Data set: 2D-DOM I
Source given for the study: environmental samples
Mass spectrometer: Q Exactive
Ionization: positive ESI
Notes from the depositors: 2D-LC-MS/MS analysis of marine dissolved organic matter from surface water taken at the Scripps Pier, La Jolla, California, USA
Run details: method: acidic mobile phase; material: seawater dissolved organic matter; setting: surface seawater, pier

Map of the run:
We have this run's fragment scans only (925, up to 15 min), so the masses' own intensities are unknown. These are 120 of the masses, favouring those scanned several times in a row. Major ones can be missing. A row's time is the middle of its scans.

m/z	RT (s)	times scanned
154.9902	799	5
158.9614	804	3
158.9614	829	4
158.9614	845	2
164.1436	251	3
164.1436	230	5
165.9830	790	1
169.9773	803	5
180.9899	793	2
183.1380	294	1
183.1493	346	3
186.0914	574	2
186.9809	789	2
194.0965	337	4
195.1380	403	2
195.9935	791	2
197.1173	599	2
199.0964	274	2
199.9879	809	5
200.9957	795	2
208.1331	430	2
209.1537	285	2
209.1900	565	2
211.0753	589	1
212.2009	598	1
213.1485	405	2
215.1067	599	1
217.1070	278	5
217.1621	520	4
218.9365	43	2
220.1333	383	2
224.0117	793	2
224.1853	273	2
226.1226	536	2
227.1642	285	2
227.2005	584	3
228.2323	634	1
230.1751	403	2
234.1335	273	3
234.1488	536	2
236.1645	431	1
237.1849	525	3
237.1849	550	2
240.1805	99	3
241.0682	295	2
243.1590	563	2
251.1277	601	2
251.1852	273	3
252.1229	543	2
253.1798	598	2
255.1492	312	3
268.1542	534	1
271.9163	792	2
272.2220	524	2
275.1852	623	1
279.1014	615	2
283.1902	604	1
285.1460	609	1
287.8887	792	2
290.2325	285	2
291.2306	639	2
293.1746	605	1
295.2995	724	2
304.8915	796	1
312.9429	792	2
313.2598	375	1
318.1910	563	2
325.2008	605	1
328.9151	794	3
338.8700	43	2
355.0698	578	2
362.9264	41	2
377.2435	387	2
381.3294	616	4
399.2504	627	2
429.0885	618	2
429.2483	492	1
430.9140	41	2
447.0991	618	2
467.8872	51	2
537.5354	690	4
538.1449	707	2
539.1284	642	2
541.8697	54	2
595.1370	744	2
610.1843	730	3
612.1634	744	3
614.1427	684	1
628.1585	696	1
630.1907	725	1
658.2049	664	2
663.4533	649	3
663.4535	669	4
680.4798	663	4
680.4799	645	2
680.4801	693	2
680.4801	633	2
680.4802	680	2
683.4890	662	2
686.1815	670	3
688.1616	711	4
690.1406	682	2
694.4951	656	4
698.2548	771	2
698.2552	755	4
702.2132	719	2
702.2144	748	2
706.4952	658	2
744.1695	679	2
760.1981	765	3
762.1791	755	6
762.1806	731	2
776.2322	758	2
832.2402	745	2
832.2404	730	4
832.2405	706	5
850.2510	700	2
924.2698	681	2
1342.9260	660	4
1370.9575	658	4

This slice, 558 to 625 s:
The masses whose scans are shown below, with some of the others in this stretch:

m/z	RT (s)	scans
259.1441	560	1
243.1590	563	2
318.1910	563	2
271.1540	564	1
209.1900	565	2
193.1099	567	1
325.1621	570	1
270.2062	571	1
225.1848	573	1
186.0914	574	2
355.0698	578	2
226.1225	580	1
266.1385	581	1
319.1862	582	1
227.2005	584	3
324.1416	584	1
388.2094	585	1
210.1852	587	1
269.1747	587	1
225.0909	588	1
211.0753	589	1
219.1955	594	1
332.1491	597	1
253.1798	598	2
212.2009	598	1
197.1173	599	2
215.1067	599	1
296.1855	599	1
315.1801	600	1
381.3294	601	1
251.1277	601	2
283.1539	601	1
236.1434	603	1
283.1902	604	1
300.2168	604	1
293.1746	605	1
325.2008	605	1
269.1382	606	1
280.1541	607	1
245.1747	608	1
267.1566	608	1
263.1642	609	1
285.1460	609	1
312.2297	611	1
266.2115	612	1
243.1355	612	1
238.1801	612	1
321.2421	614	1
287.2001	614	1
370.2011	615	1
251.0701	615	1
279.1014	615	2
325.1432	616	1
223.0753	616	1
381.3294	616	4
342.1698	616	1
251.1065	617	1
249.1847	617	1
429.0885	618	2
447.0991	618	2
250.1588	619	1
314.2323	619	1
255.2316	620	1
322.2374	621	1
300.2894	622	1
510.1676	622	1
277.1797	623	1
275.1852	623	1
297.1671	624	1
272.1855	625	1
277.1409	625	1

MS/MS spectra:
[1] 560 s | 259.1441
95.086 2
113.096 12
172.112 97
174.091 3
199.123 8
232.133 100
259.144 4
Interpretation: Ion C15H19N2O2+, likely [M+H]+ of C15H18N2O2; structure open.
Peaks: 113.096: C7H13O+ (C8H6N2O lost); 172.112: C12H14N+ (C3H5NO2 lost); 199.123: C13H15N2+ (C2H4O2 lost); 232.133: C14H18NO2+ (HCN lost); 259.144: C15H19N2O2+ (precursor)
Possible structures for C15H18N2O2 [M+H]+ (probability): COC(=O)C1Cc2c([nH]c3ccccc23)C(C)(C)N1: 0.12; not listed: 0.88

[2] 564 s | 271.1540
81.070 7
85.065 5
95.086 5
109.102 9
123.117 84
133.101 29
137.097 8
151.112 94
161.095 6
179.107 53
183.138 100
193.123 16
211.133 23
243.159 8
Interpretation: Composition C14H23O5+; not identified further.
Peaks: 81.070: C6H9+ (C8H14O5 lost); 85.065: C5H9O+ (C9H14O4 lost); 95.086: C7H11+ (C7H12O5 lost); 109.102: C8H13+ (C6H10O5 lost); 123.117: C9H15+ (C5H8O5 lost); 133.101: C10H13+ (C4H10O5 lost); 137.097: C9H13O+ (C5H10O4 lost); 151.112: C10H15O+ (C4H8O4 lost); 179.107: C11H15O2+ (C3H8O3 lost); 183.138: C11H19O2+ (C3H4O3 lost); 193.123: C12H17O2+ (C2H6O3 lost); 211.133: C12H19O3+ (C2H4O2 lost); 243.159: C13H23O4+ (CO lost)

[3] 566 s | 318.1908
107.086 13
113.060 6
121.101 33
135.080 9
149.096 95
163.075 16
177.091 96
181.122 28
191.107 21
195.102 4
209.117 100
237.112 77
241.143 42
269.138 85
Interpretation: Ion C15H28NO6+, likely [M+NH4]+ of C15H24O6; structure open.
Peaks: 107.086: C8H11+; 113.060: C6H9O2+; 121.101: C9H13+ (C6H15NO6 lost); 135.080: C9H11O+; 149.096: C10H13O+; 163.075: C10H11O2+; 181.122: C11H17O2+ (C4H11NO4 lost); 191.107: C12H15O2+; 209.117: C12H17O3+; 237.112: C13H17O4+; 241.143: C13H21O4+ (C2H7NO2 lost); 269.138: C14H21O5+

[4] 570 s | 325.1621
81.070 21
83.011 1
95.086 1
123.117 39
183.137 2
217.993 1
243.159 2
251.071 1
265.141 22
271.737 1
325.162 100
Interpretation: Ion C15H26NaO6+, likely [M+Na]+ of C15H26O6; structure open. Class: Carboxylic acids and derivatives.
Peaks: 81.070: C6H9+; 123.117: C9H15+; 243.159: C13H23O4+ (C2H3NaO2 lost); 265.141: C13H22NaO4+ (C2H4O2 lost); 325.162: C15H26NaO6+ (precursor)
Possible structures for C15H26O6 [M+Na]+ (probability): (3,6-diacetyloxy-2,4-dimethylheptyl) acetate, CC(=O)OCC(C)C(OC(C)=O)C(C)CC(C)OC(C)=O: 0.05; [(3R,4S,6R)-4,6-diacetyloxy-7-methyloctan-3-yl] acetate, CCC(OC(C)=O)C(CC(OC(C)=O)C(C)C)OC(C)=O: 0.04; CCCCCC(OC(C)=O)C(CCOC(C)=O)OC(C)=O (in silico): 0.03; not listed: 0.88

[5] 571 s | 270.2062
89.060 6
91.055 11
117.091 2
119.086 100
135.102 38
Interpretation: Ion C15H28NO3+, likely [M+NH4]+ of C15H24O3; structure open.
Peaks: 91.055: C7H7+; 119.086: C9H11+; 135.102: C6H15O3+ (C9H13N lost)
Possible structures for C15H24O3 [M+NH4]+ (probability): 2-[2-(2-ethoxyethoxy)ethoxy]propan-2-ylbenzene, CCOCCOCCOC(C)(C)c1ccccc1: 0.41; not listed: 0.59

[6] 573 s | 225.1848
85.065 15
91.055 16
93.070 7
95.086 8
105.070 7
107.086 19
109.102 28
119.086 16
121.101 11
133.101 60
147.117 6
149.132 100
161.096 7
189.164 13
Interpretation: Ion C14H25O2+, likely [M+H]+ of C14H24O2; structure open.
Peaks: 85.065: C5H9O+ (C9H16O lost); 91.055: C7H7+; 93.070: C7H9+ (C7H16O2 lost); 95.086: C7H11+ (C7H14O2 lost); 105.070: C8H9+; 107.086: C8H11+ (C6H14O2 lost); 109.102: C8H13+ (C6H12O2 lost); 119.086: C9H11+; 121.101: C9H13+ (C5H12O2 lost); 147.117: C11H15+; 149.132: C11H17+ (C3H8O2 lost); 189.164: C14H21+ (2 H2O lost)

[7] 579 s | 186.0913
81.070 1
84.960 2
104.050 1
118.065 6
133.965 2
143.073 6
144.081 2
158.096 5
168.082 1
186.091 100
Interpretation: Composition C12H12NO+; not identified further.
Peaks: 81.070: C6H9+ (C6H3NO lost); 104.050: C7H6N+ (C5H6O lost); 118.065: C8H8N+ (C4H4O lost); 143.073: C10H9N+•; 144.081: C10H10N+ (C2H2O lost); 158.096: C11H12N+ (CO lost); 168.082: C12H10N+ (H2O lost); 186.091: C12H12NO+ (precursor)

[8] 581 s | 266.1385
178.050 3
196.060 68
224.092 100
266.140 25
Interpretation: Composition C14H20NO4+; not identified further.
Peaks: 196.060: C9H10NO4+ (C5H10 lost); 224.092: C11H14NO4+ (C3H6 lost); 266.140: C14H20NO4+ (precursor)

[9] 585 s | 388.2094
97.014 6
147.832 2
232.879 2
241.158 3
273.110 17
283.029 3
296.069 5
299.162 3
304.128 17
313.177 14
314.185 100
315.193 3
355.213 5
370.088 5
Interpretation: Candidate ion formulas, none certain: C20H31NNaO5+, score 0.11. Mass differences fit C2H5NO2 to 313.177.

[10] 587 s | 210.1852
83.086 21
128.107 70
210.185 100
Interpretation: Ion C13H24NO+, likely [M+H]+ of C13H23NO; structure open.
Peaks: 83.086: C6H11+ (C7H13NO lost); 128.107: C7H14NO+ (C6H10 lost); 210.185: C13H24NO+ (precursor)
Possible structures for C13H23NO [M+H]+ (probability): N,N-dicyclohexylformamide, O=CN(C1CCCCC1)C1CCCCC1: 0.40; N-cyclohexylcyclohexanecarboxamide, O=C(NC1CCCCC1)C1CCCCC1: 0.07; not listed: 0.53

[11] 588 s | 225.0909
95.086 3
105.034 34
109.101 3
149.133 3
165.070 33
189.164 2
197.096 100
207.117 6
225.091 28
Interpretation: Composition C15H13O2+; not identified further.
Peaks: 105.034: C7H5O+ (C8H8O lost); 165.070: C13H9+ (C2H4O2 lost); 197.096: C14H13O+ (CO lost); 225.091: C15H13O2+ (precursor)

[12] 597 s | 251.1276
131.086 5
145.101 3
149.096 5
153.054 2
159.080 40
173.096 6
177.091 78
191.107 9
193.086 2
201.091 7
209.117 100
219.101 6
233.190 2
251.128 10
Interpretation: Composition C14H19O4+; not identified further.
Peaks: 131.086: C10H11+ (C4H8O4 lost); 149.096: C10H13O+ (C4H6O3 lost); 159.080: C11H11O+ (C3H8O3 lost); 173.096: C12H13O+ (C2H6O3 lost); 177.091: C11H13O2+ (C3H6O2 lost); 191.107: C12H15O2+ (C2H4O2 lost); 201.091: C13H13O2+; 209.117: C12H17O3+ (C2H2O lost); 219.101: C13H15O3+ (CH4O lost); 251.128: C14H19O4+ (precursor)

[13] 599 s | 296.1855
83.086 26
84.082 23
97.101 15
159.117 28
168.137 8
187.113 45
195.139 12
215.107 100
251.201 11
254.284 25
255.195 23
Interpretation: Composition C16H26NO4+; not identified further.
Peaks: 83.086: C6H11+; 97.101: C7H13+ (C9H13NO4 lost); 159.117: C12H15+ (C4H11NO4 lost); 187.113: C13H15O+; 195.139: C12H19O2+ (C4H7NO2 lost); 215.107: C14H15O2+

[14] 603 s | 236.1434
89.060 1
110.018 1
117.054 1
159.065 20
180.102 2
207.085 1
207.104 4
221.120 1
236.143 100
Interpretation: Unknown.

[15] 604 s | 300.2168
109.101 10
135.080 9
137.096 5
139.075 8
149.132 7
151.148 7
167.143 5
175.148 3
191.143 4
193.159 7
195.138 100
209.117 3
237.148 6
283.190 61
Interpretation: Composition C16H30NO4+; not identified further.
Peaks: 109.101: C8H13+ (C8H17NO4 lost); 135.080: C9H11O+; 137.096: C9H13O+ (C7H17NO3 lost); 139.075: C8H11O2+ (C8H19NO2 lost); 149.132: C11H17+ (C5H13NO4 lost); 151.148: C11H19+ (C5H11NO4 lost); 167.143: C11H19O+ (C5H11NO3 lost); 191.143: C13H19O+; 193.159: C13H21O+ (C3H9NO3 lost); 195.138: C12H19O2+ (C4H11NO2 lost); 237.148: C14H21O3+; 283.190: C16H27O4+ (NH3 lost)

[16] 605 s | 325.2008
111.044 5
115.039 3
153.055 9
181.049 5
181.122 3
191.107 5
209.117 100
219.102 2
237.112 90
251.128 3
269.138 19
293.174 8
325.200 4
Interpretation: Tentative composition C18H29O5+.
Peaks: 111.044: C6H7O2+; 153.055: C8H9O3+ (C10H20O2 lost); 181.049: C9H9O4+ (C9H20O lost); 191.107: C12H15O2+ (C6H14O3 lost); 209.117: C12H17O3+ (C6H12O2 lost); 237.112: C13H17O4+ (C5H12O lost); 269.138: C14H21O5+ (C4H8 lost); 293.174: C17H25O4+ (CH4O lost); 325.200: C18H29O5+ (precursor)

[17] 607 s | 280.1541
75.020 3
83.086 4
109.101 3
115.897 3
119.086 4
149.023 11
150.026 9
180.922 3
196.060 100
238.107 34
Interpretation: Composition C15H22NO4+; not identified further.
Peaks: 119.086: C9H11+ (C6H11NO4 lost); 149.023: C8H5O3+ (C7H17NO lost); 196.060: C9H10NO4+ (C6H12 lost); 238.107: C12H16NO4+ (C3H6 lost)

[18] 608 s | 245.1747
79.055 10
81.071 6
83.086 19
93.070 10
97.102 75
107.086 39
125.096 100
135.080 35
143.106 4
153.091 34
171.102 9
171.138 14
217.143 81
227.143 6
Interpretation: Neutral formula C13H24O4 ([M+H]+); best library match Diethyl azelate, SMILES CCOC(=O)CCCCCCCC(=O)OCC. No standard was run, so an isomer is possible. Class: Lipids and lipid-like molecules / Fatty Acyls.
Peaks: 81.071: C6H9+ (C7H16O4 lost); 83.086: C6H11+ (C7H14O4 lost); 93.070: C7H9+; 97.102: C7H13+ (C6H12O4 lost); 107.086: C8H11+; 125.096: C8H13O+ (C5H12O3 lost); 143.106: C8H15O2+ (*CCCCCC(=O)OCC); 171.102: C9H15O3+ (C4H10O lost); 171.138: C10H19O2+ (*CCCCCCCC(=O)OCC); 217.143: C11H21O4+ (C2H4 lost)

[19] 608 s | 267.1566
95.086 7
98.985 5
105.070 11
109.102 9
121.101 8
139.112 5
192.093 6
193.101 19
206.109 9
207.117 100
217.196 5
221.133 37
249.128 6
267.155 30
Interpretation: Comes out with scan 18, and together they fit one molecule, C13H24O4, as [M+H]+ there and [M+Na]+ here. So this ion is probably C13H24NaO4+.

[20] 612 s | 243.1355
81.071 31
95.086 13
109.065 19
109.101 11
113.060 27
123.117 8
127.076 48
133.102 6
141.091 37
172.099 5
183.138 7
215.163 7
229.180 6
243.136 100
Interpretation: Composition C14H20NaO2+; not identified further. Another ion of the same compound would help confirm this.
Peaks: 81.071: C6H9+ (C8H11NaO2 lost); 95.086: C7H11+ (C7H9NaO2 lost); 109.065: C7H9O+ (C7H11NaO lost); 109.101: C8H13+ (C6H7NaO2 lost); 113.060: C6H9O2+ (C8H11Na lost); 123.117: C9H15+ (C5H5NaO2 lost); 127.076: C7H11O2+ (C7H9Na lost); 133.102: C10H13+ (C4H7NaO2 lost); 141.091: C8H13O2+ (C6H7Na lost); 183.138: C11H19O2+ (C3HNa lost); 243.136: C14H20NaO2+ (precursor)

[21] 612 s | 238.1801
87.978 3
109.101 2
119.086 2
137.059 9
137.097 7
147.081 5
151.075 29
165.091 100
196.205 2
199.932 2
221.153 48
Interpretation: Composition C14H24NO2+; not identified further.
Peaks: 137.059: C8H9O2+ (C6H15N lost); 137.097: C9H13O+ (C5H11NO lost); 151.075: C9H11O2+ (C5H13N lost); 165.091: C10H13O2+ (C4H11N lost); 221.153: C14H21O2+ (NH3 lost)

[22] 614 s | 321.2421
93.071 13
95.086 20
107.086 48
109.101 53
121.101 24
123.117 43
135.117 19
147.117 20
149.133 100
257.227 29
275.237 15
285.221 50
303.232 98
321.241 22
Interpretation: Composition C20H33O3+; not identified further. Class: Prenol lipids.
Peaks: 93.071: C7H9+; 95.086: C7H11+; 107.086: C8H11+; 109.101: C8H13+; 121.101: C9H13+; 123.117: C9H15+ (C11H18O3 lost); 135.117: C10H15+ (C10H18O3 lost); 147.117: C11H15+ (C9H18O3 lost); 149.133: C11H17+ (C9H16O3 lost); 257.227: C19H29+ (CH2O2 + H2O lost); 275.237: C19H31O+ (CH2O2 lost); 285.221: C20H29O+ (2 H2O lost); 303.232: C20H31O2+ (H2O lost); 321.241: C20H33O3+ (precursor)

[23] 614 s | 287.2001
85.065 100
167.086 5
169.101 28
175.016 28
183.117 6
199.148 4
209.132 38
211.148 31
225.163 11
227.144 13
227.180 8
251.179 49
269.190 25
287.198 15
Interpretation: Composition C19H27O2+; not identified further.
Peaks: 85.065: C5H9O+; 169.101: C13H13+ (C6H14O2 lost); 183.117: C14H15+ (C5H12O2 lost); 199.148: C15H19+ (C4H8O2 lost); 209.132: C16H17+; 211.148: C16H19+ (C3H8O2 lost); 227.144: C16H19O+ (C3H8O lost); 227.180: C17H23+ (C2H4O2 lost); 251.179: C19H23+ (2 H2O lost); 269.190: C19H25O+ (H2O lost)

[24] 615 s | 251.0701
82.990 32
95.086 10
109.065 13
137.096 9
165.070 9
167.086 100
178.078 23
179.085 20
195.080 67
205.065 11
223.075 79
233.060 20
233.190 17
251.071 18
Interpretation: Composition C16H11O3+; not identified further.
Peaks: 165.070: C13H9+ (C3H2O3 lost); 167.086: C13H11+ (C3O3 lost); 178.078: C14H10+•; 179.085: C14H11+ (C2O3 lost); 195.080: C14H11O+ (C2O2 lost); 205.065: C15H9O+ (CH2O2 lost); 223.075: C15H11O2+ (CO lost); 233.060: C16H9O2+ (H2O lost); 251.071: C16H11O3+ (precursor)

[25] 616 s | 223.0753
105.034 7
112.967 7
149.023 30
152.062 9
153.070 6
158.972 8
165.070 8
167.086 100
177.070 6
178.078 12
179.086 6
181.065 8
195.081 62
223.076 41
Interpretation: Composition C15H11O2+; not identified further.
Peaks: 105.034: C7H5O+ (C8H6O lost); 153.070: C12H9+ (C3H2O2 lost); 165.070: C13H9+ (C2H2O2 lost); 167.086: C13H11+ (C2O2 lost); 177.070: C14H9+ (CH2O2 lost); 178.078: C14H10+•; 179.086: C14H11+ (CO2 lost); 181.065: C13H9O+ (C2H2O lost); 195.081: C14H11O+ (CO lost); 223.076: C15H11O2+ (precursor)

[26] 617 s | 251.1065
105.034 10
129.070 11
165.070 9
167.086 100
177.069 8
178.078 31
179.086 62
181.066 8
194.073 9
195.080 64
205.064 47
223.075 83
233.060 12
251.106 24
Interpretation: Composition C17H15O2+; not identified further.
Peaks: 105.034: C7H5O+ (C10H10O lost); 129.070: C10H9+ (C7H6O2 lost); 165.070: C13H9+ (C4H6O2 lost); 167.086: C13H11+ (C4H4O2 lost); 177.069: C14H9+ (C3H6O2 lost); 178.078: C14H10+•; 179.086: C14H11+ (C3H4O2 lost); 181.066: C13H9O+ (C4H6O lost); 195.080: C14H11O+ (C3H4O lost); 205.064: C15H9O+ (C2H6O lost); 223.075: C15H11O2+ (C2H4 lost); 251.106: C17H15O2+ (precursor)

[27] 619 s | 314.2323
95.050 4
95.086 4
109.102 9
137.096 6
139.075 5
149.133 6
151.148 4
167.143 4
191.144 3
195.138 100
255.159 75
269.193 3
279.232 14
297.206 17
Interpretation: Composition C17H32NO4+; not identified further.
Peaks: 109.102: C8H13+; 137.096: C9H13O+ (C8H19NO3 lost); 139.075: C8H11O2+ (C9H21NO2 lost); 149.133: C11H17+ (C6H15NO4 lost); 151.148: C11H19+ (C6H13NO4 lost); 195.138: C12H19O2+ (C5H13NO2 lost); 255.159: C14H23O4+ (C3H9N lost); 297.206: C17H29O4+ (NH3 lost)

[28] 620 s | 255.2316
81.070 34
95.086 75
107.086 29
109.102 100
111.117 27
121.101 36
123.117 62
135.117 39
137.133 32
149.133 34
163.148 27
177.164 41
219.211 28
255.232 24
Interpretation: Composition C16H31O2+; not identified further.
Peaks: 81.070: C6H9+ (C10H22O2 lost); 95.086: C7H11+ (C9H20O2 lost); 107.086: C8H11+; 109.102: C8H13+ (C8H18O2 lost); 111.117: C8H15+ (C8H16O2 lost); 121.101: C9H13+; 123.117: C9H15+ (C7H16O2 lost); 135.117: C10H15+; 137.133: C10H17+ (C6H14O2 lost); 177.164: C13H21+; 219.211: C16H27+ (2 H2O lost); 255.232: C16H31O2+ (precursor)

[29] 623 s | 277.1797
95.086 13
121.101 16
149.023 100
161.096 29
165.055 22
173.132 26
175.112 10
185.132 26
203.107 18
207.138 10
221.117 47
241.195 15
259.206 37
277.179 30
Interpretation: Composition C17H25O3+; not identified further.
Peaks: 95.086: C7H11+ (C10H14O3 lost); 121.101: C9H13+ (C8H12O3 lost); 149.023: C8H5O3+ (C9H20 lost); 161.096: C11H13O+ (C6H12O2 lost); 165.055: C9H9O3+ (C8H16 lost); 173.132: C13H17+ (C4H8O3 lost); 175.112: C12H15O+ (C5H10O2 lost); 185.132: C14H17+ (C3H8O3 lost); 203.107: C13H15O2+ (C4H10O lost); 207.138: C13H19O2+ (C4H6O lost); 221.117: C13H17O3+ (C4H8 lost); 277.179: C17H25O3+ (precursor)

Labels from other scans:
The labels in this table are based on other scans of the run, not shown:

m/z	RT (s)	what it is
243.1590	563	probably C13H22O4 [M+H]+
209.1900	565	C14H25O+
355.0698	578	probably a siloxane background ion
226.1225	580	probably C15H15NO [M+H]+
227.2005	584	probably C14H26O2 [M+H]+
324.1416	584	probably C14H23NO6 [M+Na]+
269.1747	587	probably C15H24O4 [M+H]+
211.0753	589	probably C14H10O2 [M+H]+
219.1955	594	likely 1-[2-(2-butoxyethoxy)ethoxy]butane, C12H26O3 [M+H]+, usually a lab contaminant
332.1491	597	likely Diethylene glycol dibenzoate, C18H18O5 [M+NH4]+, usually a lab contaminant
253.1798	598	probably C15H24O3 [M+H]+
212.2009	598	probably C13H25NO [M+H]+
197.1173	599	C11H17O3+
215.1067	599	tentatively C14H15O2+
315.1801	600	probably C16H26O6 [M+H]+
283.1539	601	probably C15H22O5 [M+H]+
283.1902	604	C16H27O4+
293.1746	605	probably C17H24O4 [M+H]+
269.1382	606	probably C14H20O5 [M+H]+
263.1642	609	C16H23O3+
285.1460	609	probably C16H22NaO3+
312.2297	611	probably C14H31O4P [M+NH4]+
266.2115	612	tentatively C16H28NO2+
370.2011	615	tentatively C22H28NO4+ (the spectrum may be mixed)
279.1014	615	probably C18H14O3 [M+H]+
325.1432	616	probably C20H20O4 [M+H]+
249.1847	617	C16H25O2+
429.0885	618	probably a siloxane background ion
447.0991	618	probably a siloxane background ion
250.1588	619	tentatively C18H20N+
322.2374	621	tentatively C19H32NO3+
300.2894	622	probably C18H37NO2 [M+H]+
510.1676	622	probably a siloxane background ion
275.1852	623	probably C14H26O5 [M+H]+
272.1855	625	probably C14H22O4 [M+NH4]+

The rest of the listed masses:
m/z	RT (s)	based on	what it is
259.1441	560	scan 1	probably C15H18N2O2 [M+H]+
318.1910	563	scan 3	probably C15H24O6 [M+NH4]+
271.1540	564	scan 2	C14H23O5+
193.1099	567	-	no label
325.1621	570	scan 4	probably C15H26O6 [M+Na]+
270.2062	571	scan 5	probably C15H24O3 [M+NH4]+
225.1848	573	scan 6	probably C14H24O2 [M+H]+
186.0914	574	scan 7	C12H12NO+
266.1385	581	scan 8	C14H20NO4+
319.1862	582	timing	probably [M+NH4]+ of the molecule that gives 324.1416 (C14H23NO6)
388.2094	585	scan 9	no label
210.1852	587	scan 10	probably C13H23NO [M+H]+
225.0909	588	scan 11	C15H13O2+
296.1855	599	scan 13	C16H26NO4+
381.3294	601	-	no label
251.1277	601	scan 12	C14H19O4+
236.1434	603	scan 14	no label
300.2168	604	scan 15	C16H30NO4+
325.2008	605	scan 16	tentatively C18H29O5+
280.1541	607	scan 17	C15H22NO4+
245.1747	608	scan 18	putatively Diethyl azelate, C13H24O4 [M+H]+, usually a lab contaminant
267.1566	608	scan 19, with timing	probably [M+Na]+ of the molecule that gives 245.1747 (putatively Diethyl azelate), usually a lab contaminant
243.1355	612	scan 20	probably C14H20NaO2+
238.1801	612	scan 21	C14H24NO2+
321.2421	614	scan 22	C20H33O3+
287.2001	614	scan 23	C19H27O2+
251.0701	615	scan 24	C16H11O3+
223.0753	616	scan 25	C15H11O2+
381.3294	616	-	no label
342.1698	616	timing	probably [M+NH4]+ of the molecule that gives 325.1432 (C20H20O4)
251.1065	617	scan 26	C17H15O2+
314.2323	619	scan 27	C17H32NO4+
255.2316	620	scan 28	C16H31O2+
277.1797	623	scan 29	C17H25O3+
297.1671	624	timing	probably [M+Na]+ of the molecule that gives 275.1852 (C14H26O5)
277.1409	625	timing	probably [M+Na]+ of the molecule that gives 272.1855 (C14H22O4)

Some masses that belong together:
- At 584 s, 2 masses probably come from one molecule, C14H23NO6: 324.1416 [M+Na]+ and 319.1862 [M+NH4]+.
- At 608 s, 2 masses probably come from one molecule, putatively Diethyl azelate (C13H24O4), usually a lab contaminant: 245.1747 [M+H]+ and 267.1566 [M+Na]+.
- At 616 s, 2 masses probably come from one molecule, C20H20O4: 325.1432 [M+H]+ and 342.1698 [M+NH4]+.
- At 623 s, 2 masses probably come from one molecule, C14H26O5: 275.1852 [M+H]+ and 297.1671 [M+Na]+.
- At 625 s, 2 masses probably come from one molecule, C14H22O4: 272.1855 [M+NH4]+ and 277.1409 [M+Na]+.